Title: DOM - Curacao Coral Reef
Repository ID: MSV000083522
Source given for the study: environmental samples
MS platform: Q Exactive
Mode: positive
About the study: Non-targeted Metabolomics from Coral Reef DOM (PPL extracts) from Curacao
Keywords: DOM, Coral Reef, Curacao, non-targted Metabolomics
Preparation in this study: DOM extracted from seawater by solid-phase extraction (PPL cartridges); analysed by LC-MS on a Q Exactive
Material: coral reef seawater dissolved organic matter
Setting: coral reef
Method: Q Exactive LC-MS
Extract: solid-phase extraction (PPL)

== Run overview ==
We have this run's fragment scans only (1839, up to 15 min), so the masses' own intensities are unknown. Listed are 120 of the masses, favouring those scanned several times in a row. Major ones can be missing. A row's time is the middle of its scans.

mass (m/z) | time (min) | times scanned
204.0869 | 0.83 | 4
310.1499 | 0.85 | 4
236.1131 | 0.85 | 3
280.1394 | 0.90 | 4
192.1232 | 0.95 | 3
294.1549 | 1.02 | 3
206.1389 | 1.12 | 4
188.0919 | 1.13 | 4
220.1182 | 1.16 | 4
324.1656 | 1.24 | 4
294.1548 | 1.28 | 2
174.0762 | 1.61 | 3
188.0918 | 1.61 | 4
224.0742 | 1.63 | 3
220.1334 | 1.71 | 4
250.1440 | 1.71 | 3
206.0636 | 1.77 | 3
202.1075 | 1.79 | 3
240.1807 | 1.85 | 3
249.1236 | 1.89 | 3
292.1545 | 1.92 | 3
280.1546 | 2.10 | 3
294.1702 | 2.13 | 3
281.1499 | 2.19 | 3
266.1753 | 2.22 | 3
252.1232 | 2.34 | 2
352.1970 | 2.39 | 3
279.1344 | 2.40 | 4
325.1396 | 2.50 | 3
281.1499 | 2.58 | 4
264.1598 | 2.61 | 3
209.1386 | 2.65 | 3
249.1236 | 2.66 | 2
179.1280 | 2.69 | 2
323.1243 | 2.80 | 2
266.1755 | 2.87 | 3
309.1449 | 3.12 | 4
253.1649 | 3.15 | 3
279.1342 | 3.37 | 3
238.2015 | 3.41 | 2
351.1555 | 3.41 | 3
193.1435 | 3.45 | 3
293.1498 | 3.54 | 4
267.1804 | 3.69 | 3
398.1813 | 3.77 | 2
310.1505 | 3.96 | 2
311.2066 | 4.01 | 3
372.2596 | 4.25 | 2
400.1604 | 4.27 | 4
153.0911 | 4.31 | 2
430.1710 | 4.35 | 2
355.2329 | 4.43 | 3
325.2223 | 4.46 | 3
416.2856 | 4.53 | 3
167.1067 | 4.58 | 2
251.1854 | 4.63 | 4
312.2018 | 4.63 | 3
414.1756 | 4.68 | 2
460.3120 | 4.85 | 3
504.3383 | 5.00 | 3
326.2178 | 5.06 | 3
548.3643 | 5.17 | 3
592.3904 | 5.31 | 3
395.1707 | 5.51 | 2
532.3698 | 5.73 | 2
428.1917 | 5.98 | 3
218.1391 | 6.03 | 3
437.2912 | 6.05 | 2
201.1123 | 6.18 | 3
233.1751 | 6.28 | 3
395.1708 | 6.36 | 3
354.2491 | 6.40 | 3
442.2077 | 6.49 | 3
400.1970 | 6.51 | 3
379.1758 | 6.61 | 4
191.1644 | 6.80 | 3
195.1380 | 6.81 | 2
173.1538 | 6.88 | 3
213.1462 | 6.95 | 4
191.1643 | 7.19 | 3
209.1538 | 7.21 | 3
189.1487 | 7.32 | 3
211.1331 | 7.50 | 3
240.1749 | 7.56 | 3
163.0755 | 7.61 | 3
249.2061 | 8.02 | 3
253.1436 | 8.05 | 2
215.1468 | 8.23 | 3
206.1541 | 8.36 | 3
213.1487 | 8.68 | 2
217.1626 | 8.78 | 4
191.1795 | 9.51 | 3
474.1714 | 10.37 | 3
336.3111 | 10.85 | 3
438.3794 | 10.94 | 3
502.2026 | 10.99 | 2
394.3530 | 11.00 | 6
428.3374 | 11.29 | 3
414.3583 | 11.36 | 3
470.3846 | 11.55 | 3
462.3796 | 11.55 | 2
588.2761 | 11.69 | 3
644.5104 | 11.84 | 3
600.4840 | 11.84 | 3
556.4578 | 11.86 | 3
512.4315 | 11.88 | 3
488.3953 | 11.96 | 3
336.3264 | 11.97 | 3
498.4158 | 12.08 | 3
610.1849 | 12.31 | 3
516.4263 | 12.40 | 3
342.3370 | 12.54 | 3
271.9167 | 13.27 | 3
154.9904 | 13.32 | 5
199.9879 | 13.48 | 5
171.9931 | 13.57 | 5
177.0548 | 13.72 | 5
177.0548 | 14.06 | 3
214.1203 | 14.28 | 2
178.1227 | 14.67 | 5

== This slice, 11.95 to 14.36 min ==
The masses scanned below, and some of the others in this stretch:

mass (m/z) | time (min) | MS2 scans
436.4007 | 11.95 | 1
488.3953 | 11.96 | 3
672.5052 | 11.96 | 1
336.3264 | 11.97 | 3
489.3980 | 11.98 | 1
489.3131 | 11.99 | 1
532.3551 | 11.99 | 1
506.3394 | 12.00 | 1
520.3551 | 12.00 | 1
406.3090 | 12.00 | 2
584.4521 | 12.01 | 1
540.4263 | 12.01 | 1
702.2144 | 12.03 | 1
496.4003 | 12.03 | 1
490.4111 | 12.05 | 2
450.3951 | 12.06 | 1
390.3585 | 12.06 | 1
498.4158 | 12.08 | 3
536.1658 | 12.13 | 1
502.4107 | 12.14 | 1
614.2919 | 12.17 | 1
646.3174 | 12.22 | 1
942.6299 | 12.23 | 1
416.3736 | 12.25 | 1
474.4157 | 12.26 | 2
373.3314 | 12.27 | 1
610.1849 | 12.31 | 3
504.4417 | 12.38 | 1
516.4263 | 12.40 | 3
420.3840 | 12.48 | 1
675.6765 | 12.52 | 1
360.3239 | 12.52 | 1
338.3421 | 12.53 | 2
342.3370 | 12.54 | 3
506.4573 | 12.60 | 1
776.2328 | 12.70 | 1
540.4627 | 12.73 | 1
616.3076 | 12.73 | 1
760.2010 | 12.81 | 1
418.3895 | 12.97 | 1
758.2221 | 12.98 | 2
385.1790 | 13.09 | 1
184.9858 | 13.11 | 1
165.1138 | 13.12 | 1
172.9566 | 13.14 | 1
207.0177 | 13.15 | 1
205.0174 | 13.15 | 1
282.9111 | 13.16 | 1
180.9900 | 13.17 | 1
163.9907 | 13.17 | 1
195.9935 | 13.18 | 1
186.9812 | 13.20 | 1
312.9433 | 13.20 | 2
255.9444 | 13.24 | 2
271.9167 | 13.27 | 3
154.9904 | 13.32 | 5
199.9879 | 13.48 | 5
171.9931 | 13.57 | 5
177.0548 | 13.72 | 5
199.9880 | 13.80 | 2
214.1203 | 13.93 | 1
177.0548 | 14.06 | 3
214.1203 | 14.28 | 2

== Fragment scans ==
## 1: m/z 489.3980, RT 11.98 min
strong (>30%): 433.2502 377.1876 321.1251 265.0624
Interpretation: Composition C27H54NO6+; not identified further. The selected precursor is its M+1 isotope peak.

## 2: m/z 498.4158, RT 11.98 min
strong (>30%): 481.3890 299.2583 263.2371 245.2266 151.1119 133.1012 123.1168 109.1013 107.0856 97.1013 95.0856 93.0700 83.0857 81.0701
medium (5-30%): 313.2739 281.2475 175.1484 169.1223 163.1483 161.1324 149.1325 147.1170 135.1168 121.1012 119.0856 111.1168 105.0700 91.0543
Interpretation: C29H56NO5+; most likely C29H52O5 as [M+NH4]+. No structure assigned.
Peaks: 81.0701 C6H9+; 83.0857 C6H11+; 91.0543 C7H7+; 93.0700 C7H9+; 95.0856 C7H11+; 97.1013 C7H13+; 105.0700 C8H9+; 107.0856 C8H11+; 109.1013 C8H13+; 111.1168 C8H15+; 119.0856 C9H11+; 121.1012 C9H13+; 123.1168 C9H15+; 133.1012 C10H13+; 135.1168 C10H15+; 147.1170 C11H15+; 149.1325 C11H17+; 151.1119 C10H15O+; 161.1324 C12H17+; 163.1483 C12H19+; 169.1223 C10H17O2+; 175.1484 C13H19+; 245.2266 C18H29+; 263.2371 C18H31O+; 281.2475 C18H33O2+; 299.2583 C18H35O3+; 313.2739 C19H37O3+; 481.3890 C29H53O5+ loss of NH3

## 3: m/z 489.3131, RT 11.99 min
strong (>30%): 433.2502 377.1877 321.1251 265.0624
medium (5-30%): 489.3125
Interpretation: C29H46O4P+; most likely C29H45O4P as [M+H]+. No structure assigned.
Peaks: 265.0624 C13H14O4P+; 321.1251 C17H22O4P+; 377.1877 C21H30O4P+; 433.2502 C25H38O4P+ loss of C4H8; 489.3125 precursor

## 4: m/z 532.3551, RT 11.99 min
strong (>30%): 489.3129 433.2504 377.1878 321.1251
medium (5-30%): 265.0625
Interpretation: Ranked ion formulas (unconfirmed): C31H51NO4P+, score 0.39. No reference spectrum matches.

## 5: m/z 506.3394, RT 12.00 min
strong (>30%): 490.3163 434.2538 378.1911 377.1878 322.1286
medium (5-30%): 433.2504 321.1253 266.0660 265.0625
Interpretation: Appears at about the same time as scan 3, and together they fit one molecule, C29H45O4P, as [M+H]+ there and [M+NH4]+ here. The ion is then C29H49NO4P+.

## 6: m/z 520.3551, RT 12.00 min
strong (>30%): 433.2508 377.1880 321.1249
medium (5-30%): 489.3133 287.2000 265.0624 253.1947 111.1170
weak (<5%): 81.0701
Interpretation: Losses from the precursor: CH5N to 489.3133. Ranked ion formulas (unconfirmed): C30H51NO4P+, score 0.77. If C30H51NO4P+: fragments: 489.3133 C29H46O4P+, 433.2508 C25H38O4P+, 377.1880 C21H30O4P+, 321.1249 C17H22O4P+, 265.0624 C13H14O4P+, 253.1947 C19H25+, 111.1170 C8H15+, 81.0701 C6H9+. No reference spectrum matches.

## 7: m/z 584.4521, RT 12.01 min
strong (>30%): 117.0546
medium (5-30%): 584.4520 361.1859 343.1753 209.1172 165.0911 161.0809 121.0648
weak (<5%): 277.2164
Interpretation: Ranked ion formulas (unconfirmed): C33H62NO7+, score 0.75. If C33H62NO7+: fragment formulas: 343.1753 C17H27O7+, 277.2164 C18H29O2+, 209.1172 C12H17O3+, 165.0911 C10H13O2+, 161.0809 C7H13O4+, 121.0648 C8H9O+, 117.0546 C5H9O3+. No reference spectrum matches.

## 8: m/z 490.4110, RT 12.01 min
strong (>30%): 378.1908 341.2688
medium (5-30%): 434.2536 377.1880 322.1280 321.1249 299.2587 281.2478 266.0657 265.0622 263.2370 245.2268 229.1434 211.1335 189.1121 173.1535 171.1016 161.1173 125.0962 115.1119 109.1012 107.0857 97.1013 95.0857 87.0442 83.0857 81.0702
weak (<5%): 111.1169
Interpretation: Composition C27H56NO6+; not identified further. A better scan would help confirm this.

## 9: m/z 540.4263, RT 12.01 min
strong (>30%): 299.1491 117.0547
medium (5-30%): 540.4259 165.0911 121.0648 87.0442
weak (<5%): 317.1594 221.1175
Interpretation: Best ion formula, uncertain: C31H58NO6+. A better scan would help confirm this.
Peaks: 87.0442 C4H7O2+; 117.0547 C5H9O3+; 121.0648 C8H9O+; 165.0911 C10H13O2+; 221.1175 C13H17O3+; 299.1491 C15H23O6+; 540.4259 precursor

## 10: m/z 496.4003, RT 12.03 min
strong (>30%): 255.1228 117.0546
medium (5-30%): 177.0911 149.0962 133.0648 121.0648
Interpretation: Best ion formula, uncertain: C29H54NO5+.
Peaks: 117.0546 C5H9O3+; 121.0648 C8H9O+; 133.0648 C9H9O+; 149.0962 C10H13O+; 177.0911 C11H13O2+; 255.1228 C13H19O5+

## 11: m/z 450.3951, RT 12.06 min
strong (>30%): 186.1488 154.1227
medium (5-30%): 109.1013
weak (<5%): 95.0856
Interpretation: Composition C28H52NO3+; not identified further.
Peaks: 95.0856 C7H11+; 109.1013 C8H13+; 154.1227 C9H16NO+; 186.1488 C10H20NO2+

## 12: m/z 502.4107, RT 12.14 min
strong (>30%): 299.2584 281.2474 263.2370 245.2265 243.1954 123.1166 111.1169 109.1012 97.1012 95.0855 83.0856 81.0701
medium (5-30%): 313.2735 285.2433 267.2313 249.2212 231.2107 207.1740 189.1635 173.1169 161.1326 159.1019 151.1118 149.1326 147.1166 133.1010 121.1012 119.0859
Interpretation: Composition C28H56NO6+; not identified further.
Peaks: 81.0701 C6H9+; 83.0856 C6H11+; 95.0855 C7H11+; 97.1012 C7H13+; 109.1012 C8H13+; 111.1169 C8H15+; 119.0859 C9H11+; 121.1012 C9H13+; 123.1166 C9H15+; 133.1010 C10H13+; 147.1166 C11H15+; 149.1326 C11H17+; 151.1118 C10H15O+; 159.1019 C8H15O3+; 161.1326 C12H17+; 173.1169 C9H17O3+; 189.1635 C14H21+; 207.1740 C14H23O+; 231.2107 C17H27+; 243.1954 C14H27O3+; 245.2265 C18H29+; 249.2212 C17H29O+; 263.2370 C18H31O+; 267.2313 C17H31O2+; 281.2474 C18H33O2+; 285.2433 C17H33O3+; 299.2584 C18H35O3+; 313.2735 C19H37O3+

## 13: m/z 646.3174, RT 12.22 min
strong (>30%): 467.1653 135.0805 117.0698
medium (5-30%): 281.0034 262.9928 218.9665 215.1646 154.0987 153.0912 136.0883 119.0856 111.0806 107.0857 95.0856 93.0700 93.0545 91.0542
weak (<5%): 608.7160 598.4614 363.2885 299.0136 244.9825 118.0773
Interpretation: Fragments with one fitting formula: 153.0912 C9H13O2+, 135.0805 C9H11O+, 119.0856 C9H11+, 117.0698 C9H9+, 111.0806 C7H11O+, 107.0857 C8H11+, 95.0856 C7H11+, 93.0700 C7H9+, 93.0545 C3H9O3+, 91.0542 C7H7+. No formula scored well. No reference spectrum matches.

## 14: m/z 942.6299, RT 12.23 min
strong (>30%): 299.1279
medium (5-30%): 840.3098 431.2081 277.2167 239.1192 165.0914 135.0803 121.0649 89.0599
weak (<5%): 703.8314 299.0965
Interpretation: Fragments with one fitting formula: 165.0914 C10H13O2+, 135.0803 C9H11O+, 121.0649 C8H9O+, 89.0599 C4H9O2+. No formula scored well. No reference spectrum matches.

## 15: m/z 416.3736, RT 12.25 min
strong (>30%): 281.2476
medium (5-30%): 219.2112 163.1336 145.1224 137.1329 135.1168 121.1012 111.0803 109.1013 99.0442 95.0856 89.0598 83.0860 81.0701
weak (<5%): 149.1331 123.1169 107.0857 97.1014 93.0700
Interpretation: Ranked ion formulas (unconfirmed): C24H50NO4+, score 0.57. If C24H50NO4+: peaks explained: 219.2112 C16H27+, 163.1336 C8H19O3+, 149.1331 C11H17+, 145.1224 C8H17O2+, 137.1329 C10H17+, 135.1168 C10H15+, 123.1169 C9H15+, 121.1012 C9H13+, 111.0803 C7H11O+, 109.1013 C8H13+, 107.0857 C8H11+, 99.0442 C5H7O2+, 97.1014 C7H13+, 95.0856 C7H11+, 93.0700 C7H9+, 83.0860 C6H11+, 81.0701 C6H9+. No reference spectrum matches.

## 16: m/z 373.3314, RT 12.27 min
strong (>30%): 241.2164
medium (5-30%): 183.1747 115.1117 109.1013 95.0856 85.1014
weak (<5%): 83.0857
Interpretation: C22H45O4+; most likely C22H44O4 as [M+H]+. No structure assigned.
Peaks: 83.0857 C6H11+; 85.1014 C6H13+; 95.0856 C7H11+; 109.1013 C8H13+; 115.1117 C7H15O+; 183.1747 C12H23O+; 241.2164 C15H29O2+

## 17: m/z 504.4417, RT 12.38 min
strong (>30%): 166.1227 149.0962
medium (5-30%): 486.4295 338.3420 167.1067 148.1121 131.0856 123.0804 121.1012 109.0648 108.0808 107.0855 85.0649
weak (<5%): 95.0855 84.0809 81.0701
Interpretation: Composition C32H58NO3+; not identified further.
Peaks: 81.0701 C6H9+; 84.0809 C5H10N+; 85.0649 C5H9O+; 95.0855 C7H11+; 107.0855 C8H11+; 108.0808 C7H10N+; 109.0648 C7H9O+; 121.1012 C9H13+; 123.0804 C8H11O+; 131.0856 C10H11+; 148.1121 C10H14N+; 149.0962 C10H13O+; 166.1227 C10H16NO+; 167.1067 C10H15O2+; 338.3420 C22H44NO+; 486.4295 C32H56NO2+ loss of H2O

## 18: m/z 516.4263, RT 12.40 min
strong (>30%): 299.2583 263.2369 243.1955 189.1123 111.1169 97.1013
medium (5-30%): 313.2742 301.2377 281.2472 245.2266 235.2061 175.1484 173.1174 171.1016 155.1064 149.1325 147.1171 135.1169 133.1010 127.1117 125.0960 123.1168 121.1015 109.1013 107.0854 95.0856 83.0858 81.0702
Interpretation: C29H58NO6+; most likely C29H54O6 as [M+NH4]+. No structure assigned.
Peaks: 81.0702 C6H9+; 83.0858 C6H11+; 95.0856 C7H11+; 97.1013 C7H13+; 107.0854 C8H11+; 109.1013 C8H13+; 111.1169 C8H15+; 121.1015 C9H13+; 123.1168 C9H15+; 125.0960 C8H13O+; 127.1117 C8H15O+; 133.1010 C10H13+; 135.1169 C10H15+; 147.1171 C11H15+; 149.1325 C11H17+; 155.1064 C9H15O2+; 171.1016 C9H15O3+; 173.1174 C9H17O3+; 175.1484 C13H19+; 189.1123 C9H17O4+; 235.2061 C16H27O+; 243.1955 C14H27O3+; 245.2266 C18H29+; 263.2369 C18H31O+; 281.2472 C18H33O2+; 299.2583 C18H35O3+; 301.2377 C17H33O4+; 313.2742 C19H37O3+

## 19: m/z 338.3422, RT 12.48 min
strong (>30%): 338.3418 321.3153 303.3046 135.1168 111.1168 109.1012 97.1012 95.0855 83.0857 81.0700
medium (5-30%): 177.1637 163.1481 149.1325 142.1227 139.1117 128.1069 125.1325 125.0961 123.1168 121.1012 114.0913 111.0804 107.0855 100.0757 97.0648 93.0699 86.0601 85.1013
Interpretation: Composition C22H44NO+; not identified further. May be an in-source fragment.
Peaks: 81.0700 C6H9+; 83.0857 C6H11+; 85.1013 C6H13+; 86.0601 C4H8NO+; 93.0699 C7H9+; 95.0855 C7H11+; 97.0648 C6H9O+; 97.1012 C7H13+; 100.0757 C5H10NO+; 107.0855 C8H11+; 109.1012 C8H13+; 111.0804 C7H11O+; 111.1168 C8H15+; 114.0913 C6H12NO+; 121.1012 C9H13+; 123.1168 C9H15+; 125.0961 C8H13O+; 125.1325 C9H17+; 128.1069 C7H14NO+; 135.1168 C10H15+; 139.1117 C9H15O+; 142.1227 C8H16NO+; 149.1325 C11H17+; 163.1481 C12H19+; 177.1637 C13H21+; 303.3046 C22H39+ loss of H2O + NH3; 321.3153 C22H41O+ loss of NH3; 338.3418 precursor

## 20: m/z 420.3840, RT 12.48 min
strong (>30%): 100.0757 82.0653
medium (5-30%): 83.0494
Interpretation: Composition C27H50NO2+; not identified further.
Peaks: 82.0653 C5H8N+; 83.0494 C5H7O+; 100.0757 C5H10NO+

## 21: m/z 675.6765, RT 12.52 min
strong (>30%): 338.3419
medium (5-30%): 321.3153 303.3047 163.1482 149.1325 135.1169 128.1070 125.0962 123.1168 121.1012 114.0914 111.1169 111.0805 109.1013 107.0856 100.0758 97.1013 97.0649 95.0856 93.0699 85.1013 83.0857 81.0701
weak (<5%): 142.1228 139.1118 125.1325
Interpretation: Composition C44H87N2O2+; not identified further. Class: Fatty Acyls.
Peaks: 81.0701 C6H9+; 83.0857 C6H11+; 85.1013 C6H13+; 93.0699 C7H9+; 95.0856 C7H11+; 97.0649 C6H9O+; 97.1013 C7H13+; 100.0758 C5H10NO+; 107.0856 C8H11+; 109.1013 C8H13+; 111.0805 C7H11O+; 111.1169 C8H15+; 114.0914 C6H12NO+; 121.1012 C9H13+; 123.1168 C9H15+; 125.0962 C8H13O+; 125.1325 C9H17+; 128.1070 C7H14NO+; 135.1169 C10H15+; 139.1118 C9H15O+; 142.1228 C8H16NO+; 149.1325 C11H17+; 163.1482 C12H19+; 303.3047 C22H39+; 321.3153 C22H41O+; 338.3419 C22H44NO+

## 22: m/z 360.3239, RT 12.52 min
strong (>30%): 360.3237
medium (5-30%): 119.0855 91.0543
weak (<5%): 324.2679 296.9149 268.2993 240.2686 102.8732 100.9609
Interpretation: A weak lead: FA 22:1 amide, C22H43NO, [M+Na]+. This ion alone may not settle the call.
Peaks: 91.0543 C7H7+; 119.0855 C9H11+; 240.2686 C16H34N+; 268.2993 C18H38N+ loss of C4H5NaO; 360.3237 precursor

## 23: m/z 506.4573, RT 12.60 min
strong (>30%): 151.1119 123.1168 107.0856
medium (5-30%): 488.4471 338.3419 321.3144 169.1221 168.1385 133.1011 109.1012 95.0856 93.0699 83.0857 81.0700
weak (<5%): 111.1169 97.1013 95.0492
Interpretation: Composition C32H60NO3+; not identified further.
Peaks: 81.0700 C6H9+; 83.0857 C6H11+; 93.0699 C7H9+; 95.0492 C6H7O+; 95.0856 C7H11+; 97.1013 C7H13+; 107.0856 C8H11+; 109.1012 C8H13+; 111.1169 C8H15+; 123.1168 C9H15+; 133.1011 C10H13+; 151.1119 C10H15O+; 168.1385 C10H18NO+; 169.1221 C10H17O2+; 321.3144 C22H41O+; 338.3419 C22H44NO+; 488.4471 C32H58NO2+ loss of H2O

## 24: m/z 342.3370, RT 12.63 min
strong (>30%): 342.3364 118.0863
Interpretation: Composition C21H44NO2+; not identified further. A better scan would help confirm this.
Peaks: 118.0863 C5H12NO2+; 342.3364 precursor
Possible structures for C21H44NO2 [M]+ (probability): (2-hexadecoxy-2-oxoethyl)-trimethylazanium, CCCCCCCCCCCCCCCCOC(=O)C[N+](C)(C)C, p=0.16; none of these, p=0.84

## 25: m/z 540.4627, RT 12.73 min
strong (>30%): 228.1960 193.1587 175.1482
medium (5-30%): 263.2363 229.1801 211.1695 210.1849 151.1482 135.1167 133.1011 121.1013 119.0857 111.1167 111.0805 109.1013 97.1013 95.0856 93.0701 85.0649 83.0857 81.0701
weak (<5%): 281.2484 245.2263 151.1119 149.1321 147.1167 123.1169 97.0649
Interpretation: Best ion formula, uncertain: C32H62NO5+.
Peaks: 81.0701 C6H9+; 83.0857 C6H11+; 85.0649 C5H9O+; 93.0701 C7H9+; 95.0856 C7H11+; 97.0649 C6H9O+; 97.1013 C7H13+; 109.1013 C8H13+; 111.0805 C7H11O+; 111.1167 C8H15+; 119.0857 C9H11+; 121.1013 C9H13+; 123.1169 C9H15+; 133.1011 C10H13+; 135.1167 C10H15+; 147.1167 C11H15+; 149.1321 C11H17+; 151.1119 C10H15O+; 151.1482 C11H19+; 175.1482 C13H19+; 193.1587 C13H21O+; 210.1849 C13H24NO+; 211.1695 C13H23O2+; 228.1960 C13H26NO2+; 229.1801 C13H25O3+; 245.2263 C18H29+; 263.2363 C18H31O+; 281.2484 C18H33O2+

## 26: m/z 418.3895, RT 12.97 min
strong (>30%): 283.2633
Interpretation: Composition C24H52NO4+; not identified further. Much of the strong signal is not assigned to this ion.

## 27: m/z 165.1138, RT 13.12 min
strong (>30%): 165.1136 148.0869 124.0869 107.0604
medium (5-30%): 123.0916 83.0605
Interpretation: Composition C8H13N4+; not identified further.
Peaks: 83.0605 C4H7N2+ loss of C4H6N2; 107.0604 C6H7N2+ loss of C2H6N2; 123.0916 C7H11N2+ loss of CH2N2; 124.0869 C6H10N3+ loss of C2H3N; 148.0869 C8H10N3+ loss of NH3; 165.1136 precursor

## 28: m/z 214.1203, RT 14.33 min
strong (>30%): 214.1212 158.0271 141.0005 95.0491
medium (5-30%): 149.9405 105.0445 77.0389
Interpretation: Fragments with one fitting formula: 95.0491 C6H7O+, 77.0389 C6H5+. No formula scored well. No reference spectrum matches.

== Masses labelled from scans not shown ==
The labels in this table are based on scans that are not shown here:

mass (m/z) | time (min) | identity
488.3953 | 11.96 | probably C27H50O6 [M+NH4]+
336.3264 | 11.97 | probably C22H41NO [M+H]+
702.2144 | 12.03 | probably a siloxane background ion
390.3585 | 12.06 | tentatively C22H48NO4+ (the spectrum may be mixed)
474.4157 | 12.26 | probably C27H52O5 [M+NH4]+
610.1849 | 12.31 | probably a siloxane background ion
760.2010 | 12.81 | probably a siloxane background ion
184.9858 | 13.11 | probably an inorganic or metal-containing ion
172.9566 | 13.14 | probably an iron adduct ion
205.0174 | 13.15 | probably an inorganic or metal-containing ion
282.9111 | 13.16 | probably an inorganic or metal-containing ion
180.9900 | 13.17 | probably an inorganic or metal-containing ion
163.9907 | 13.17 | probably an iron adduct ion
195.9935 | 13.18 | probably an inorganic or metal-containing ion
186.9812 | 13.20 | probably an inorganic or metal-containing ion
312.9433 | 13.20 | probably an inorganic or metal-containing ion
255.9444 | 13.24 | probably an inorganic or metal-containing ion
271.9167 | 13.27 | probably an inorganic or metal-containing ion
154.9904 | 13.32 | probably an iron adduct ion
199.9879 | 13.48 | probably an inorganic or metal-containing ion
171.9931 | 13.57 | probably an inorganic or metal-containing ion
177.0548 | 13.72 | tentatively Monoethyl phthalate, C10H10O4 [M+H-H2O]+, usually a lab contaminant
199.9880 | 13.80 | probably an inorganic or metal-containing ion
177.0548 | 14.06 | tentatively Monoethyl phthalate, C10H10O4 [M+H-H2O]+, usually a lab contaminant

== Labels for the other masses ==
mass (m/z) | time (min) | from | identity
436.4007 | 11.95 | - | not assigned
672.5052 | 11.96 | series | probably an ethoxylated polymer, in a series with steps of C2H4O
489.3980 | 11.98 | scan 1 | perhaps an isotope peak of C27H54NO6+
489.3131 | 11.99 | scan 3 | probably C29H45O4P [M+H]+
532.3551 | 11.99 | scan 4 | not assigned
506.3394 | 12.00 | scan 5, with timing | probably [M+NH4]+ of the molecule that gives 489.3131 (C29H45O4P)
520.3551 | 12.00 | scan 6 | not assigned
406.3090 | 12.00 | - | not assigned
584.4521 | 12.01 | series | probably an ethoxylated polymer, in a series with steps of C2H4O
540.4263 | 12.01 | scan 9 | tentatively C31H58NO6+, in a PEG-type series, so probably a contaminant
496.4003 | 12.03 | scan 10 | tentatively C29H54NO5+, in a PEG-type series, so probably a contaminant
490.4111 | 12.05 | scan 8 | probably C27H56NO6+
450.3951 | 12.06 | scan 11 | C28H52NO3+
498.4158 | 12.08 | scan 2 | probably C29H52O5 [M+NH4]+
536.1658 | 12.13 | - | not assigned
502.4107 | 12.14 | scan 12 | C28H56NO6+
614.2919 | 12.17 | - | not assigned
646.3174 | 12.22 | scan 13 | not assigned
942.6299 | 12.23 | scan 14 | not assigned
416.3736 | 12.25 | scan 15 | not assigned
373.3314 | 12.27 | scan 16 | probably C22H44O4 [M+H]+
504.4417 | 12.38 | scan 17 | C32H58NO3+
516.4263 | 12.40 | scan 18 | probably C29H54O6 [M+NH4]+
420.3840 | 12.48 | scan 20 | C27H50NO2+
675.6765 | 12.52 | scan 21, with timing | probably [2M+H]+ of the molecule that gives 360.3239 (tentatively FA 22:1 amide), usually a lab contaminant
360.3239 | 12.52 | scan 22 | tentatively FA 22:1 amide, C22H43NO [M+Na]+, usually a lab contaminant
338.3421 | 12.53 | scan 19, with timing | probably [M+H]+ of the molecule that gives 360.3239 (tentatively FA 22:1 amide), usually a lab contaminant
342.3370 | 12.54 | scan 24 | probably C21H44NO2+
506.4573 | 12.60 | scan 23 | C32H60NO3+
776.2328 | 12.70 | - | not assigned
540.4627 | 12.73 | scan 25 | tentatively C32H62NO5+
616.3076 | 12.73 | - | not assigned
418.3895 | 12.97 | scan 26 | probably C24H52NO4+ (the spectrum may be mixed)
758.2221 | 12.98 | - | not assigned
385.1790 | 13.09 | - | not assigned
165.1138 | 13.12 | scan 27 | C8H13N4+
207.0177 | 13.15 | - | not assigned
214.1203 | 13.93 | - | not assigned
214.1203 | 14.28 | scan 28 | not assigned

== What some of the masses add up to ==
- At 11.99 min, 2 masses probably come from one molecule, C29H45O4P: 489.3131 [M+H]+ and 506.3394 [M+NH4]+.
- At 12.52 min, 3 masses probably come from one molecule, tentatively FA 22:1 amide (C22H43NO), usually a lab contaminant: 360.3239 [M+Na]+, 338.3421 [M+H]+ and 675.6765 [2M+H]+.